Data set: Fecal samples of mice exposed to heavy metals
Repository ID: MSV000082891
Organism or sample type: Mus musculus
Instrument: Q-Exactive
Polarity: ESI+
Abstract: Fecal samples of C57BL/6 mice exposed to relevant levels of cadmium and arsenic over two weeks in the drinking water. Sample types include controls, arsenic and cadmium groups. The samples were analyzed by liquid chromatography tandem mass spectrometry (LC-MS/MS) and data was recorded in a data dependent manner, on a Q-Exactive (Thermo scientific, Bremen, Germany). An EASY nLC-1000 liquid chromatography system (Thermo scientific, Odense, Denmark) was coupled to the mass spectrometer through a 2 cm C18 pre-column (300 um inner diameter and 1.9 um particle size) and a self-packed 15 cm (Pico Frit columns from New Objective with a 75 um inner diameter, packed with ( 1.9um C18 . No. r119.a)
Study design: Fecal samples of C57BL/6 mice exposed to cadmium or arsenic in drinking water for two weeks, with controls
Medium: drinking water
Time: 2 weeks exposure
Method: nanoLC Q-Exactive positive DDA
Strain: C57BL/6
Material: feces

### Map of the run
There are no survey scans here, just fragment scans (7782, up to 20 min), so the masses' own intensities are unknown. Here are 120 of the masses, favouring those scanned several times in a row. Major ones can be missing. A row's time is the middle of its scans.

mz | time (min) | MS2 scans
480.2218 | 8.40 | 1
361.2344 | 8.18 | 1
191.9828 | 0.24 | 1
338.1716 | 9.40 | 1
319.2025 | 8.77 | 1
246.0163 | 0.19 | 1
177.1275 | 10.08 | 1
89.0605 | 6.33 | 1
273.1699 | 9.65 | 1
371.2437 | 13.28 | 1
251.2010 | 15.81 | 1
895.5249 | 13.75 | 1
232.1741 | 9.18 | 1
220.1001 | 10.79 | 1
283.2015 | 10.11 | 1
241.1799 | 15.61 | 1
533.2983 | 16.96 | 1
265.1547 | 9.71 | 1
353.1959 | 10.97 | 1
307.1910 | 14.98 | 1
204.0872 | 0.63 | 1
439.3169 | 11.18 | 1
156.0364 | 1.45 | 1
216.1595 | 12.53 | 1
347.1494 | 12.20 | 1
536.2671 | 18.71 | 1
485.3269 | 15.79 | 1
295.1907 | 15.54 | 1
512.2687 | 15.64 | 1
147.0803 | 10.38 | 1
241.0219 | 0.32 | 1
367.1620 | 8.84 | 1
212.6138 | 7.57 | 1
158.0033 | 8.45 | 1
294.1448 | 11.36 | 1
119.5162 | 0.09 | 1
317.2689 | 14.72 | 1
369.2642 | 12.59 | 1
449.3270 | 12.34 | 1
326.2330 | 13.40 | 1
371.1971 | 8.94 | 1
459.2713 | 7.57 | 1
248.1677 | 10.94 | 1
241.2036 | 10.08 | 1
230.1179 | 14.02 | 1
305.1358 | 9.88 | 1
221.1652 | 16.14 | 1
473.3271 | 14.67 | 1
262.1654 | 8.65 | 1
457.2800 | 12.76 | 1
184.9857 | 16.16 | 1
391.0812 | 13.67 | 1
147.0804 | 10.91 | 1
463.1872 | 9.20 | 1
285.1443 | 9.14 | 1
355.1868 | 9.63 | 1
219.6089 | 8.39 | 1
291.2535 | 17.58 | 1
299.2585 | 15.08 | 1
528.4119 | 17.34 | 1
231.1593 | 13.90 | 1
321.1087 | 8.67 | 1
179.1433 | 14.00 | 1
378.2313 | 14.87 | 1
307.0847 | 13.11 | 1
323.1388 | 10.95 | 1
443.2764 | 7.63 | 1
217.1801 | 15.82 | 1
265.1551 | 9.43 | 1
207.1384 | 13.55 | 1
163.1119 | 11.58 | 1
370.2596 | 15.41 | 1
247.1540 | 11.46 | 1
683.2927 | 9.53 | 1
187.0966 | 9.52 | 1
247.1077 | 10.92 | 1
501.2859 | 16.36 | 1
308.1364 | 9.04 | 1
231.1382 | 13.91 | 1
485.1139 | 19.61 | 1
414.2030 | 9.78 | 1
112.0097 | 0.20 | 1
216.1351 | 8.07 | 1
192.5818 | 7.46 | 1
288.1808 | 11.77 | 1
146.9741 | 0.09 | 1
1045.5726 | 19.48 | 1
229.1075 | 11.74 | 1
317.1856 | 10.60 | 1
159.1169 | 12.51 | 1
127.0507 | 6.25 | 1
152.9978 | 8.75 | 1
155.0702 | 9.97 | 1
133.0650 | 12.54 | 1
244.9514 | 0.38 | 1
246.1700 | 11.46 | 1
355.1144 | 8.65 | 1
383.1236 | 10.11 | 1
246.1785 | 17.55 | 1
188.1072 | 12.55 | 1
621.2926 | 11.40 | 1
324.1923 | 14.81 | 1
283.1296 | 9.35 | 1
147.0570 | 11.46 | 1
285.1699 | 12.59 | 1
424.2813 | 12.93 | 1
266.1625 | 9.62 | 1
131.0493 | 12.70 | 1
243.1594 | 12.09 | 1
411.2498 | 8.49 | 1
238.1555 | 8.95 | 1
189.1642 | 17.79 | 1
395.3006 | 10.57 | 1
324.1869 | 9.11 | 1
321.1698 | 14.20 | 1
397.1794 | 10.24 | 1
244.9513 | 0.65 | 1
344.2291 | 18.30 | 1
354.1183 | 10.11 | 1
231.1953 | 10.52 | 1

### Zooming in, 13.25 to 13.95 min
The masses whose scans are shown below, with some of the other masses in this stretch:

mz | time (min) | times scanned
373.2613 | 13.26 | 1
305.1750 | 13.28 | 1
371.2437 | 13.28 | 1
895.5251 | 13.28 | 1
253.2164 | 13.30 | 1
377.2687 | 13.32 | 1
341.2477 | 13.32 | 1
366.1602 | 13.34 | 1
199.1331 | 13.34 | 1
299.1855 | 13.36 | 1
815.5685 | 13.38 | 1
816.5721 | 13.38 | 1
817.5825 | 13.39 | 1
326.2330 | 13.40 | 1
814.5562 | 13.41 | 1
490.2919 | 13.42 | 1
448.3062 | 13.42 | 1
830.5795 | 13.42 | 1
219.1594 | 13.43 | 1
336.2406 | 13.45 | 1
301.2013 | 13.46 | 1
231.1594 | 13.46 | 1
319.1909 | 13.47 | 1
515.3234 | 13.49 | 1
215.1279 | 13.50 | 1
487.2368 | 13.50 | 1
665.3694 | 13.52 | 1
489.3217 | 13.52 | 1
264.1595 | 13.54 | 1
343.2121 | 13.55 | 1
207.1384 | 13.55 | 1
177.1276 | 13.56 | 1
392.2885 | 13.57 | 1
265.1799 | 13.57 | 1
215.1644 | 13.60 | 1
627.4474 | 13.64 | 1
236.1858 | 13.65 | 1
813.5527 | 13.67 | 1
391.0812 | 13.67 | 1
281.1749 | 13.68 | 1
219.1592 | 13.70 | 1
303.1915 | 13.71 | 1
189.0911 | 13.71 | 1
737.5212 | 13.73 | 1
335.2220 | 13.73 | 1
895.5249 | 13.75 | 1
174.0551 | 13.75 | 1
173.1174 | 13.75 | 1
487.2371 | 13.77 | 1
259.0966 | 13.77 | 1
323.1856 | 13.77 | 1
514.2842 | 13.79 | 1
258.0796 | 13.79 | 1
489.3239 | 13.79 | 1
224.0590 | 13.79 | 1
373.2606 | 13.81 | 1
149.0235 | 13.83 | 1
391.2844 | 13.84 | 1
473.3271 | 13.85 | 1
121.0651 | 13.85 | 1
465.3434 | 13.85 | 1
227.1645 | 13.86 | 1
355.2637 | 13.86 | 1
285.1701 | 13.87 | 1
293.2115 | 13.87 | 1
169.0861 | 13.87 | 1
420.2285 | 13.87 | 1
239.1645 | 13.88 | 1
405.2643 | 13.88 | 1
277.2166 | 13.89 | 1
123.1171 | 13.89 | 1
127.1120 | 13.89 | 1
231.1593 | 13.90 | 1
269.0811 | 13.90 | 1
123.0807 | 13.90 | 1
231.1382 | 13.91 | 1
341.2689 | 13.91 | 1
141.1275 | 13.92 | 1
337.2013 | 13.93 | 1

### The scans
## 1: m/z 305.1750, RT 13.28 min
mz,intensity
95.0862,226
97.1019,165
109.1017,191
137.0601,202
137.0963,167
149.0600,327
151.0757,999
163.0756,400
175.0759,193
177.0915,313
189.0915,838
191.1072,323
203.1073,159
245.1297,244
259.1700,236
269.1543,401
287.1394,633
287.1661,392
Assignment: Precursor loses H2O to 287.1661, 2 H2O to 269.1543, CH2O2 to 259.1700. Low-mass fragments fit 109.1017 C8H13+, 97.1019 C7H13+, 95.0862 C7H11+.

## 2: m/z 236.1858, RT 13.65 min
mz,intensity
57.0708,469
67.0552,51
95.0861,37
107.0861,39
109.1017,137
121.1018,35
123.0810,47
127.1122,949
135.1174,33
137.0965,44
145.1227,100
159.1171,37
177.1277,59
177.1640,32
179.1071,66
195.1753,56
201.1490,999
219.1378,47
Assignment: Ion formula C11H26NO4+; adduct and structure open.
Peaks:
57.0708 C4H9+
67.0552 C5H7+
109.1017 C8H13+
123.0810 C8H11O+
127.1122 C8H15O+
137.0965 C9H13O+
145.1227 C8H17O2+ loss of C3H9NO2
201.1490 C11H21O3+ loss of H2O + NH3

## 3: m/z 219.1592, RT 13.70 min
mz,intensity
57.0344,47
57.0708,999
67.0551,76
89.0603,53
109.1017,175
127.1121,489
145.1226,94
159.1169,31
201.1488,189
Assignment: MG 8:0, C11H22O4, [M+H]+ (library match).
Peaks:
57.0344 C3H5O+
57.0708 C4H9+
67.0551 C5H7+
89.0603 C4H9O2+
109.1017 C8H13+
127.1121 C8H15O+ loss of C3H8O3
145.1226 C8H17O2+ loss of C3H6O2
201.1488 C11H21O3+ loss of H2O

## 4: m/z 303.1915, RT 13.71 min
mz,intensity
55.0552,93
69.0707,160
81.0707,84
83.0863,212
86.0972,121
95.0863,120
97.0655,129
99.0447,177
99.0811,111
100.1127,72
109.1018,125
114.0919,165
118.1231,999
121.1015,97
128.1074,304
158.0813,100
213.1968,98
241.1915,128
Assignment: Ion formula C14H27N2O5+; adduct and structure open. Another ion of the same compound would help confirm this.
Peaks:
55.0552 C4H7+
69.0707 C5H9+
81.0707 C6H9+
83.0863 C6H11+
86.0972 C5H12N+
95.0863 C7H11+
97.0655 C6H9O+
99.0447 C5H7O2+
99.0811 C6H11O+
100.1127 C6H14N+
109.1018 C8H13+
114.0919 C6H12NO+
118.1231 C6H16NO+
121.1015 C9H13+
128.1074 C7H14NO+
158.0813 C7H12NO3+
213.1968 C12H25N2O+ loss of C2H2O4
241.1915 C13H25N2O2+ loss of CH2O3

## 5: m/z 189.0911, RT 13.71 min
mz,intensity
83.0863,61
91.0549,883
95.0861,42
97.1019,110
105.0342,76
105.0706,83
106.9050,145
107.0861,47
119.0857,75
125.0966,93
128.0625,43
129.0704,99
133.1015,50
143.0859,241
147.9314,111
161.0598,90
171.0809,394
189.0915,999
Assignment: Ion formula C12H13O2+; adduct and structure open.
Peaks:
91.0549 C7H7+ loss of C5H6O2
105.0342 C7H5O+ loss of C5H8O
105.0706 C8H9+ loss of C4H4O2
107.0861 C8H11+ loss of C4H2O2
119.0857 C9H11+ loss of C3H2O2
129.0704 C10H9+ loss of C2H4O2
133.1015 C10H13+ loss of C2O2
143.0859 C11H11+ loss of CH2O2
161.0598 C10H9O2+ loss of C2H4
171.0809 C12H11O+ loss of H2O
189.0915 C12H13O2+ precursor

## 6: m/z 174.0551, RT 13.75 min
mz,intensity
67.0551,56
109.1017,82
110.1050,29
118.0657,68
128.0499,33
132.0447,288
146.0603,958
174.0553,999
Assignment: Ion formula C10H8NO2+; adduct and structure open.
Peaks:
118.0657 C8H8N+ loss of C2O2
132.0447 C8H6NO+ loss of C2H2O
146.0603 C9H8NO+ loss of CO
174.0553 C10H8NO2+ precursor

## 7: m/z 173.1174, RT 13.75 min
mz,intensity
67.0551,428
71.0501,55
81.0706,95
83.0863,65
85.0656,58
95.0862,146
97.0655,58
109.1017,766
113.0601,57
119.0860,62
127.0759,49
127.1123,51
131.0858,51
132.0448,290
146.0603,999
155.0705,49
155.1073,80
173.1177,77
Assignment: Likely formula C9H16O3 ([M+H]+, ion C9H17O3+).
Peaks:
67.0551 C5H7+
71.0501 C4H7O+
81.0706 C6H9+ loss of C3H8O3
83.0863 C6H11+ loss of C3H6O3
85.0656 C5H9O+ loss of C4H8O2
95.0862 C7H11+ loss of C2H6O3
97.0655 C6H9O+ loss of C3H8O2
109.1017 C8H13+ loss of CH2O2 + H2O
113.0601 C6H9O2+ loss of C3H8O
119.0860 C9H11+ loss of 3 H2O
127.0759 C7H11O2+ loss of C2H6O
127.1123 C8H15O+ loss of CH2O2
155.1073 C9H15O2+ loss of H2O
173.1177 C9H17O3+ precursor

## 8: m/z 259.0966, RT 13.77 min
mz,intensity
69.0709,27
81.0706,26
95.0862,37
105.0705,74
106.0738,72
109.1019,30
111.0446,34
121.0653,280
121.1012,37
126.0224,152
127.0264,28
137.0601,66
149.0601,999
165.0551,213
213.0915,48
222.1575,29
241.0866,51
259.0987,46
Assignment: Ion formula C15H15O4+; adduct and structure open. Class: Stilbenes.
Peaks:
105.0705 C8H9+
121.0653 C8H9O+
137.0601 C8H9O2+
149.0601 C9H9O2+
165.0551 C9H9O3+ loss of C6H6O
213.0915 C14H13O2+ loss of CH2O2
241.0866 C15H13O3+ loss of H2O
259.0987 C15H15O4+ precursor

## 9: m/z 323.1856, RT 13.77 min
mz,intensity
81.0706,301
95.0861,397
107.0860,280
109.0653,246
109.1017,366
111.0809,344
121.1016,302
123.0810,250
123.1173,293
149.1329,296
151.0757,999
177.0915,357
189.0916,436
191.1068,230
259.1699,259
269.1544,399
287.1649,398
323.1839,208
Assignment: Ion formula probably C18H27O5+.
Peaks:
81.0706 C6H9+
95.0861 C7H11+
107.0860 C8H11+
109.0653 C7H9O+
109.1017 C8H13+
111.0809 C7H11O+
121.1016 C9H13+
123.0810 C8H11O+
123.1173 C9H15+
149.1329 C11H17+
151.0757 C9H11O2+
177.0915 C11H13O2+
189.0916 C12H13O2+
191.1068 C12H15O2+
259.1699 C17H23O2+ loss of CH2O2 + H2O
269.1544 C18H21O2+ loss of 3 H2O
287.1649 C18H23O3+ loss of 2 H2O
323.1839 C18H27O5+ precursor

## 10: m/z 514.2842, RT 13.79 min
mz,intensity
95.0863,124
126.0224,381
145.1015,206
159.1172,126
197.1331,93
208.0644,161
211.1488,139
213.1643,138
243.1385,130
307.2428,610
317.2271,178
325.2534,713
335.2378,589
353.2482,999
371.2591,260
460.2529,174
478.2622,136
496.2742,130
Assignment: [M+H]+ of C26H43NO7S. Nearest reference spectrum (((3a,7a)-3,7-dihydroxy-12-oxo-24-oxocholan-24-yl)amino)ethanesulfonic acid, CC(CCC(=O)NCCS(=O)(=O)O)C1CCC2C3C(O)CC4CC(O)CCC4(C)C3CC(=O)C12C; the fit is partial, so an isomer is as likely. Could also be CC(C=CC(=O)NCCS(=O)(=O)O)C1CCC2C3C(O)C(O)C4CC(O)CCC4(C)C3CCC12C.
Peaks:
95.0863 C7H11+
126.0224 C2H8NO3S+
145.1015 C11H13+
159.1172 C12H15+
197.1331 C15H17+
208.0644 C7H14NO4S+
211.1488 C16H19+
213.1643 C16H21+
243.1385 C16H19O2+
307.2428 C23H31+
317.2271 C24H29+
335.2378 C24H31O+
353.2482 C24H33O2+

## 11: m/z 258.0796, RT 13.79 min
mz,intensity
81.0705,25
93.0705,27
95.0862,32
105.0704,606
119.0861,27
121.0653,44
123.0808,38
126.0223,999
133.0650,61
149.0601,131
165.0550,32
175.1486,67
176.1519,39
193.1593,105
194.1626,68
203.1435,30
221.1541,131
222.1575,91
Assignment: Likely formula C11H15NO4S ([M+H]+, ion C11H16NO4S+).
Peaks:
105.0704 C8H9+
121.0653 C8H9O+
126.0223 C2H8NO3S+
133.0650 C9H9O+
149.0601 C9H9O2+
Chance of each structure for C11H15NO4S [M+H]+:
O=C(CCc1ccccc1)NCCS(=O)(=O)O (in silico) 5%
Cc1ccc(CC(=O)NCCS(=O)(=O)O)cc1 (in silico) 5%
Cc1cccc(CC(=O)NCCS(=O)(=O)O)c1 (in silico) 3%
something else 87%

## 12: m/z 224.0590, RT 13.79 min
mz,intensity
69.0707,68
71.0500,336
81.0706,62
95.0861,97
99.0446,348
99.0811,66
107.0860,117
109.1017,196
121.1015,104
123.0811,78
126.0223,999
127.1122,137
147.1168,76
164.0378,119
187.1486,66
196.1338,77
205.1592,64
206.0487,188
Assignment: Likely formula C7H13NO5S ([M+H]+, ion C7H14NO5S+).
Peaks:
69.0707 C5H9+
71.0500 C4H7O+
81.0706 C6H9+
95.0861 C7H11+
99.0446 C5H7O2+
99.0811 C6H11O+
126.0223 C2H8NO3S+ loss of C5H6O2
164.0378 C5H10NO3S+ loss of C2H4O2
206.0487 C7H12NO4S+ loss of H2O
Chance of each structure for C7H13NO5S [M+H]+:
2-(4-oxopentanoylamino)ethanesulfonic acid, CC(=O)CCC(=O)NCCS(=O)(=O)O (in silico) 13%
something else 87%

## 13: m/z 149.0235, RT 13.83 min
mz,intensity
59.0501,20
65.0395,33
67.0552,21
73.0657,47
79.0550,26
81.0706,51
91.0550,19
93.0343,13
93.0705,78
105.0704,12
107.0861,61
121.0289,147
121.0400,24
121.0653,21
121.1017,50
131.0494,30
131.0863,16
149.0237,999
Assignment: Ion formula C8H5O3+; adduct and structure open.

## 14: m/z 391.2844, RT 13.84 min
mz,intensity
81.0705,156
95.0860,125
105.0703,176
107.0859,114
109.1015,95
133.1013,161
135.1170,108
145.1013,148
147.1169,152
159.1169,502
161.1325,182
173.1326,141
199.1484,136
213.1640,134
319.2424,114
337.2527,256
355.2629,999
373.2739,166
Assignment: Likely formula C24H38O4 ([M+H]+, ion C24H39O4+).
Peaks:
81.0705 C6H9+
95.0860 C7H11+
105.0703 C8H9+
107.0859 C8H11+
109.1015 C8H13+
133.1013 C10H13+
135.1170 C10H15+
145.1013 C11H13+
147.1169 C11H15+
159.1169 C12H15+
161.1325 C12H17+
173.1326 C13H17+
199.1484 C15H19+
213.1640 C16H21+
319.2424 C24H31+
337.2527 C24H33O+ loss of 3 H2O
373.2739 C24H37O3+ loss of H2O
Chance of each structure for C24H38O4 [M+H]+:
CC(CCC(=O)O)C1CCC2C3CC(=O)C4CC(O)CCC4(C)C3CCC12C 9%
3beta,7beta-Dihydroxychol-5-en-24-oic Acid, CC(CCC(=O)O)C1CCC2C3C(O)C=C4CC(O)CCC4(C)C3CCC12C 5%
something else 86%

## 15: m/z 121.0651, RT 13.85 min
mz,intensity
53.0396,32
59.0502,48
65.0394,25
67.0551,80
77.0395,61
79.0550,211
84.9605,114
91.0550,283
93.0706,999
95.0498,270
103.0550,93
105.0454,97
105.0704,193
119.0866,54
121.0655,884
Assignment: Ion formula C8H9O+; adduct and structure open.
Peaks:
67.0551 C5H7+ loss of C3H2O
77.0395 C6H5+ loss of C2H4O
79.0550 C6H7+ loss of C2H2O
91.0550 C7H7+ loss of CH2O
93.0706 C7H9+ loss of CO
95.0498 C6H7O+ loss of C2H2
103.0550 C8H7+ loss of H2O
121.0655 C8H9O+ precursor

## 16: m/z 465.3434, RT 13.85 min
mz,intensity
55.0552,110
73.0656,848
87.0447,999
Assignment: Candidate ion formulas, none certain: C24H49O8+ 0.81. The first would be C24H48O8 as [M+H]+. Under C24H49O8+: fragments: 87.0447 C4H7O2+, 73.0656 C4H9O+, 55.0552 C4H7+.

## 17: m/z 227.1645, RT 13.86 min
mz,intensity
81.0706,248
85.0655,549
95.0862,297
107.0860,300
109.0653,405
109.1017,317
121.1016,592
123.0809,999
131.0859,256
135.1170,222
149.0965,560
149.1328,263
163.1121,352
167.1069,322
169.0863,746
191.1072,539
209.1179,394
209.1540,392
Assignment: Likely formula C13H22O3 ([M+H]+, ion C13H23O3+).
Peaks:
81.0706 C6H9+
85.0655 C5H9O+
95.0862 C7H11+
107.0860 C8H11+
109.0653 C7H9O+
109.1017 C8H13+
121.1016 C9H13+
123.0809 C8H11O+
131.0859 C10H11+
135.1170 C10H15+ loss of C3H8O3
149.0965 C10H13O+
149.1328 C11H17+ loss of C2H6O3
163.1121 C11H15O+
167.1069 C10H15O2+ loss of C3H8O
169.0863 C9H13O3+ loss of C4H10
209.1540 C13H21O2+ loss of H2O

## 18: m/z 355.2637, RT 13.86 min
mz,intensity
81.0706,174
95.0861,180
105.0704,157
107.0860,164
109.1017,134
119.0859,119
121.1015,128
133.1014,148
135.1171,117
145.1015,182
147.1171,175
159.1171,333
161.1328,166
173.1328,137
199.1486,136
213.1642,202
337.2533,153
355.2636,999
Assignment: Ion formula C24H35O2+; adduct and structure open. May be an in-source fragment.
Peaks:
81.0706 C6H9+
95.0861 C7H11+
105.0704 C8H9+
107.0860 C8H11+
109.1017 C8H13+
119.0859 C9H11+
121.1015 C9H13+
133.1014 C10H13+
135.1171 C10H15+
145.1015 C11H13+
147.1171 C11H15+
159.1171 C12H15+
161.1328 C12H17+
173.1328 C13H17+
199.1486 C15H19+
213.1642 C16H21+
337.2533 C24H33O+ loss of H2O
355.2636 C24H35O2+ precursor

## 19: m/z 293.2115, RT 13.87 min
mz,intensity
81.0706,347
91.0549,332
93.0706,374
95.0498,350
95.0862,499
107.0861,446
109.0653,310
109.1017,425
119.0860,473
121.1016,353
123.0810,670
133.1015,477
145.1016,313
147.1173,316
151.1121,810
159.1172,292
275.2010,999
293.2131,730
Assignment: Ion formula C18H29O3+; adduct and structure open.
Peaks:
81.0706 C6H9+
91.0549 C7H7+
93.0706 C7H9+
95.0498 C6H7O+
95.0862 C7H11+
107.0861 C8H11+
109.0653 C7H9O+
109.1017 C8H13+
119.0860 C9H11+
121.1016 C9H13+
123.0810 C8H11O+
133.1015 C10H13+
145.1016 C11H13+
147.1173 C11H15+
151.1121 C10H15O+
159.1172 C12H15+
275.2010 C18H27O2+ loss of H2O
293.2131 C18H29O3+ precursor

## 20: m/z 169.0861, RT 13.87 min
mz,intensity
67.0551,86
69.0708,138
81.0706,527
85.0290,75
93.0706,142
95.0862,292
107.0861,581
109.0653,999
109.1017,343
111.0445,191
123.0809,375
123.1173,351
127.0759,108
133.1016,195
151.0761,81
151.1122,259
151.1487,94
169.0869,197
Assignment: Ion formula C9H13O3+; adduct and structure open.
Peaks:
67.0551 C5H7+
69.0708 C5H9+
81.0706 C6H9+ loss of C3H4O3
85.0290 C4H5O2+ loss of C5H8O
93.0706 C7H9+ loss of C2H4O3
95.0862 C7H11+ loss of C2H2O3
107.0861 C8H11+ loss of CH2O3
109.0653 C7H9O+ loss of C2H4O2
111.0445 C6H7O2+ loss of C3H6O
123.0809 C8H11O+ loss of CH2O2
127.0759 C7H11O2+ loss of C2H2O
151.0761 C9H11O2+ loss of H2O
169.0869 C9H13O3+ precursor

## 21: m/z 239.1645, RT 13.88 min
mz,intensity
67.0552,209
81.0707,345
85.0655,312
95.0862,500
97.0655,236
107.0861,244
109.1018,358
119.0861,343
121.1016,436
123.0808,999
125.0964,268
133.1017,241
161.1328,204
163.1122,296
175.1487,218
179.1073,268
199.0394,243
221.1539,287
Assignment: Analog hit: Walleminone | C=C1CC(O)C(O)C(C)C(=O)CC2C1CC2(C)C | [M+H]+ | delta -14.0157 | -CH2. So [M+H]+ of C14H22O3. Probably one CH2 fewer (demethylated form or lower homolog); the site is not known. The link is tentative.
Peaks:
67.0552 C5H7+
81.0707 C6H9+
85.0655 C5H9O+
95.0862 C7H11+
97.0655 C6H9O+
107.0861 C8H11+
109.1018 C8H13+
119.0861 C9H11+
121.1016 C9H13+
123.0808 C8H11O+
125.0964 C8H13O+
133.1017 C10H13+
161.1328 C12H17+ loss of C2H6O3
163.1122 C11H15O+ loss of C3H8O2
175.1487 C13H19+ loss of CH2O2 + H2O
179.1073 C11H15O2+ loss of C3H8O
221.1539 C14H21O2+ loss of H2O

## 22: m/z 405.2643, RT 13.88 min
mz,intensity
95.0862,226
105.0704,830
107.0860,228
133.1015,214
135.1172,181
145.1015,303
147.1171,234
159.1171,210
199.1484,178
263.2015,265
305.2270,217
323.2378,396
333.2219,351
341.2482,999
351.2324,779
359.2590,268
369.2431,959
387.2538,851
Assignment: Likely formula C24H36O5 ([M+H]+, ion C24H37O5+).
Peaks:
95.0862 C7H11+
105.0704 C8H9+
107.0860 C8H11+
133.1015 C10H13+
135.1172 C10H15+
145.1015 C11H13+
147.1171 C11H15+
159.1171 C12H15+
199.1484 C15H19+
263.2015 C17H27O2+
305.2270 C23H29+
323.2378 C23H31O+
333.2219 C24H29O+
341.2482 C23H33O2+ loss of CH2O2 + H2O
351.2324 C24H31O2+ loss of 3 H2O
359.2590 C23H35O3+ loss of CH2O2
369.2431 C24H33O3+ loss of 2 H2O
387.2538 C24H35O4+ loss of H2O
Chance of each structure for C24H36O5 [M+H]+:
6,7-diketolithocholic acid, CC(CCC(=O)O)C1CCC2C3C(=O)C(=O)C4CC(O)CCC4(C)C3CCC12C 5%
CC(CCC(=O)O)C1CCC2C3CCC4CC(O)C(=O)C(=O)C4(C)C3CCC12C 4%
2beta,3beta-Dihydroxy-6-oxo-5alpha-chol-7-en-24-oic acid, CC(CCC(=O)O)C1CCC2C3=CC(=O)C4CC(O)C(O)CC4(C)C3CCC21C 4%
something else 87%

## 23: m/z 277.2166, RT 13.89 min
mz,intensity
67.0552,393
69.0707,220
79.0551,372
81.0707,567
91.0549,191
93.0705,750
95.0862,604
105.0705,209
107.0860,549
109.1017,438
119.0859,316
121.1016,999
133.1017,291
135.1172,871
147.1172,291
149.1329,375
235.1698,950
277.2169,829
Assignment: Ion formula C18H29O2+; adduct and structure open.
Peaks:
67.0552 C5H7+
69.0707 C5H9+
79.0551 C6H7+
81.0707 C6H9+
91.0549 C7H7+
93.0705 C7H9+
95.0862 C7H11+
105.0705 C8H9+
107.0860 C8H11+
109.1017 C8H13+
119.0859 C9H11+
121.1016 C9H13+
133.1017 C10H13+
135.1172 C10H15+
147.1172 C11H15+
149.1329 C11H17+
235.1698 C15H23O2+ loss of C3H6
277.2169 C18H29O2+ precursor

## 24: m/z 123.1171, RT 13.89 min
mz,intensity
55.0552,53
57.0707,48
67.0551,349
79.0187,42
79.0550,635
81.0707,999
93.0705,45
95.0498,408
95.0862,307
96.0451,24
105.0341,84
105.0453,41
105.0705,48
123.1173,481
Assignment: Ion formula C9H15+; adduct and structure open.
Peaks:
55.0552 C4H7+ loss of C5H8
57.0707 C4H9+ loss of C5H6
67.0551 C5H7+ loss of C4H8
79.0550 C6H7+ loss of C3H8
81.0707 C6H9+ loss of C3H6
93.0705 C7H9+ loss of C2H6
95.0862 C7H11+ loss of C2H4
123.1173 C9H15+ precursor

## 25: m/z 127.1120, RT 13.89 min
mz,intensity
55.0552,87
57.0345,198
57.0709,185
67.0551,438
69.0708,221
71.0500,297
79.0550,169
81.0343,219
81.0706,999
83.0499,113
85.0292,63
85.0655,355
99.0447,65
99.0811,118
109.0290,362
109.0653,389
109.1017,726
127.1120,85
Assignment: Ion formula C8H15O+; adduct and structure open. May be an in-source fragment.
Peaks:
55.0552 C4H7+ loss of C4H8O
57.0345 C3H5O+ loss of C5H10
57.0709 C4H9+ loss of C4H6O
67.0551 C5H7+ loss of C3H8O
69.0708 C5H9+ loss of C3H6O
71.0500 C4H7O+ loss of C4H8
79.0550 C6H7+
81.0706 C6H9+ loss of C2H6O
83.0499 C5H7O+ loss of C3H8
85.0655 C5H9O+ loss of C3H6
99.0811 C6H11O+ loss of C2H4
109.1017 C8H13+ loss of H2O
127.1120 C8H15O+ precursor

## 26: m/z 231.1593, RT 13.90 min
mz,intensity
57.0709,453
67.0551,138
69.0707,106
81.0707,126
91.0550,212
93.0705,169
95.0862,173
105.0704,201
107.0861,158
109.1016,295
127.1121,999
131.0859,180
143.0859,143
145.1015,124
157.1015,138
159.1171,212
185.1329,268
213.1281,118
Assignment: Likely formula C12H22O4 ([M+H]+, ion C12H23O4+).
Peaks:
57.0709 C4H9+
67.0551 C5H7+
69.0707 C5H9+
81.0707 C6H9+
91.0550 C7H7+
93.0705 C7H9+
95.0862 C7H11+
105.0704 C8H9+
107.0861 C8H11+
109.1016 C8H13+
127.1121 C8H15O+
131.0859 C10H11+
143.0859 C11H11+
145.1015 C11H13+
159.1171 C12H15+
Chance of each structure for C12H22O4 [M+H]+:
CCCCCCCC(=O)CC(O)CC(=O)O (in silico) 19%
something else 81%

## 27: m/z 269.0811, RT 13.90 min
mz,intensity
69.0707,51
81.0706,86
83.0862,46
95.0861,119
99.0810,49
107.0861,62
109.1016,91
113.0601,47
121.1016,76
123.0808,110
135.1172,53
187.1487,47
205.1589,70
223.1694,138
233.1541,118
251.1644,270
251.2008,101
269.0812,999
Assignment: Ion formula probably C16H13O4+. Another ion of the same compound would help confirm this.

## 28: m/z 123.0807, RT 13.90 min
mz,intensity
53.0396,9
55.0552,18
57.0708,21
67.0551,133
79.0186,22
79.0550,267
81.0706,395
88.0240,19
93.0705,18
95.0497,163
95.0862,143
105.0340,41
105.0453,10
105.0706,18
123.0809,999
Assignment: Ion formula C8H11O+; adduct and structure open.
Peaks:
55.0552 C4H7+ loss of C4H4O
57.0708 C4H9+ loss of C4H2O
67.0551 C5H7+ loss of C3H4O
79.0186 C5H3O+ loss of C3H8
79.0550 C6H7+ loss of C2H4O
81.0706 C6H9+ loss of C2H2O
93.0705 C7H9+ loss of CH2O
95.0497 C6H7O+ loss of C2H4
95.0862 C7H11+ loss of CO
105.0706 C8H9+ loss of H2O
123.0809 C8H11O+ precursor

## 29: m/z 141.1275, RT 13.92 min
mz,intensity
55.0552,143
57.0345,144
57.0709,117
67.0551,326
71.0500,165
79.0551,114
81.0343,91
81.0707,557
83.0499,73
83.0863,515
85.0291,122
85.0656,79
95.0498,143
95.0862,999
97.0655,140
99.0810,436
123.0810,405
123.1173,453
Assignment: Likely formula C9H16O ([M+H]+, ion C9H17O+).
Peaks:
55.0552 C4H7+ loss of C5H10O
57.0345 C3H5O+ loss of C6H12
57.0709 C4H9+ loss of C5H8O
67.0551 C5H7+ loss of C4H10O
71.0500 C4H7O+ loss of C5H10
79.0551 C6H7+
81.0707 C6H9+ loss of C3H8O
83.0499 C5H7O+ loss of C4H10
83.0863 C6H11+ loss of C3H6O
85.0656 C5H9O+ loss of C4H8
95.0862 C7H11+ loss of C2H6O
97.0655 C6H9O+ loss of C3H8
99.0810 C6H11O+ loss of C3H6
123.1173 C9H15+ loss of H2O

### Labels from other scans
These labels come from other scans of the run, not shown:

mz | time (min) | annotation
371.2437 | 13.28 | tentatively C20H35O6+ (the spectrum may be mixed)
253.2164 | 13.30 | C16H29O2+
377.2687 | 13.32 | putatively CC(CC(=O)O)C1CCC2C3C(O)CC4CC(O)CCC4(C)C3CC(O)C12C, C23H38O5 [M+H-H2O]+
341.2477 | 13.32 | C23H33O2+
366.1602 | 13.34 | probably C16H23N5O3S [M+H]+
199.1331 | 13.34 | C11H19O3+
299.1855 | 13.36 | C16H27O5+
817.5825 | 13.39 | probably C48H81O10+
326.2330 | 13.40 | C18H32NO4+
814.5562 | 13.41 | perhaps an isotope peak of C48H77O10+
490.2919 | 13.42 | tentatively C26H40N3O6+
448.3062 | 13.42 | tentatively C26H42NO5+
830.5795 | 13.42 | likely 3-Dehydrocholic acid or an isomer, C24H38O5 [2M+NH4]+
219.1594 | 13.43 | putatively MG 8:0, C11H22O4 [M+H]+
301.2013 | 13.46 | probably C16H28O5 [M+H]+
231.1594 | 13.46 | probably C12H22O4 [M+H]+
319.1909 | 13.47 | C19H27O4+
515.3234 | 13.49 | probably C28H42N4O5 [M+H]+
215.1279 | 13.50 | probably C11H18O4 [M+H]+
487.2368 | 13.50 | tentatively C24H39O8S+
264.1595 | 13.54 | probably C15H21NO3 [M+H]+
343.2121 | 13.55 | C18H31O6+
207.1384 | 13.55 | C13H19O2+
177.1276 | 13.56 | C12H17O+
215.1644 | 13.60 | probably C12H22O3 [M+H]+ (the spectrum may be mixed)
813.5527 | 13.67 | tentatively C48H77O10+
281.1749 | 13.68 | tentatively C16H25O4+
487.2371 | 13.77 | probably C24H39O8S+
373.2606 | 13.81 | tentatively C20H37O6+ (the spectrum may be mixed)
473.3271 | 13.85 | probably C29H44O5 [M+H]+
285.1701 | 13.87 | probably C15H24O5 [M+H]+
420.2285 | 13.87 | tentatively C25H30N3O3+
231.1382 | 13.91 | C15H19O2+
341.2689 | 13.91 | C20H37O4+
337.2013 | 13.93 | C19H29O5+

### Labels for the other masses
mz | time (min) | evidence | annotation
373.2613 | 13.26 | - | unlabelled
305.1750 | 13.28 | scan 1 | unlabelled
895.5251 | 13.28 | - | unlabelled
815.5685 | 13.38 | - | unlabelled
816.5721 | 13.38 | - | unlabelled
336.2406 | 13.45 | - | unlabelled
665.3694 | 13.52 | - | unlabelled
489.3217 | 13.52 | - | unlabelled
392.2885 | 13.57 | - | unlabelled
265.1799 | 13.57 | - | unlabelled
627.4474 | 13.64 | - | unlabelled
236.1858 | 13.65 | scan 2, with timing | probably [M+NH4]+ of the molecule that gives 219.1592 (putatively MG 8:0)
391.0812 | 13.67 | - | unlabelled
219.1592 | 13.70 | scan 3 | putatively MG 8:0, C11H22O4 [M+H]+
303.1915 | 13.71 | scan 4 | probably C14H27N2O5+
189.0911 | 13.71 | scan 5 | C12H13O2+
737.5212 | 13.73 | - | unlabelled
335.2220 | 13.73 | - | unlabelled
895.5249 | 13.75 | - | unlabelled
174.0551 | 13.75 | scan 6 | C10H8NO2+
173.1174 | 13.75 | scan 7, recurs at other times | probably C9H16O3 [M+H]+ (perhaps background, or a peak's tail)
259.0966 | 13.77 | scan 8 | C15H15O4+
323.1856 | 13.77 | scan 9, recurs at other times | tentatively C18H27O5+ (perhaps background, or a peak's tail)
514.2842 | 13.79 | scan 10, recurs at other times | tentatively (((3a,7a)-3,7-dihydroxy-12-oxo-24-oxocholan-24-yl)amino)ethanesulfonic acid or an isomer, C26H43NO7S [M+H]+ (perhaps background, or a peak's tail)
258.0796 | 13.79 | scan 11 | probably C11H15NO4S [M+H]+
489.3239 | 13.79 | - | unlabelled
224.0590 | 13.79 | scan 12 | probably C7H13NO5S [M+H]+
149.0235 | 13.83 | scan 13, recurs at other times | probably C8H5O3+ (perhaps background, or a peak's tail)
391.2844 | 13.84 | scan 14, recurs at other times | probably C24H38O4 [M+H]+ (perhaps background, or a peak's tail)
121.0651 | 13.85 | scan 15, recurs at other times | C8H9O+ (perhaps background, or a peak's tail)
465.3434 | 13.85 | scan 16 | unlabelled
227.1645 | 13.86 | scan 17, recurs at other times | probably C13H22O3 [M+H]+ (perhaps background, or a peak's tail)
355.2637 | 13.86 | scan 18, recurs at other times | C24H35O2+ (perhaps background, or a peak's tail)
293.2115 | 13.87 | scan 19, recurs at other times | C18H29O3+ (perhaps background, or a peak's tail)
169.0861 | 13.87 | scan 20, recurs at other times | C9H13O3+ (perhaps background, or a peak's tail)
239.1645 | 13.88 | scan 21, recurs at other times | probably C14H22O3 [M+H]+ (perhaps background, or a peak's tail)
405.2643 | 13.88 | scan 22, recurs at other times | probably C24H36O5 [M+H]+ (perhaps background, or a peak's tail)
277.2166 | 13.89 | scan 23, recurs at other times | C18H29O2+ (perhaps background, or a peak's tail)
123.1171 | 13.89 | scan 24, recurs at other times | C9H15+ (perhaps background, or a peak's tail)
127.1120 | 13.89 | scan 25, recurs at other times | C8H15O+ (perhaps background, or a peak's tail)
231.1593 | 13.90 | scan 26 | probably C12H22O4 [M+H]+
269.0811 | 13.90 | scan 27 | tentatively C16H13O4+
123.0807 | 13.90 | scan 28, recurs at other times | C8H11O+ (perhaps background, or a peak's tail)
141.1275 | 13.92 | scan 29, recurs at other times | probably C9H16O [M+H]+ (perhaps background, or a peak's tail)

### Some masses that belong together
- At 13.70 min, 2 masses probably come from one molecule, putatively MG 8:0 (C11H22O4): 219.1592 [M+H]+ and 236.1858 [M+NH4]+.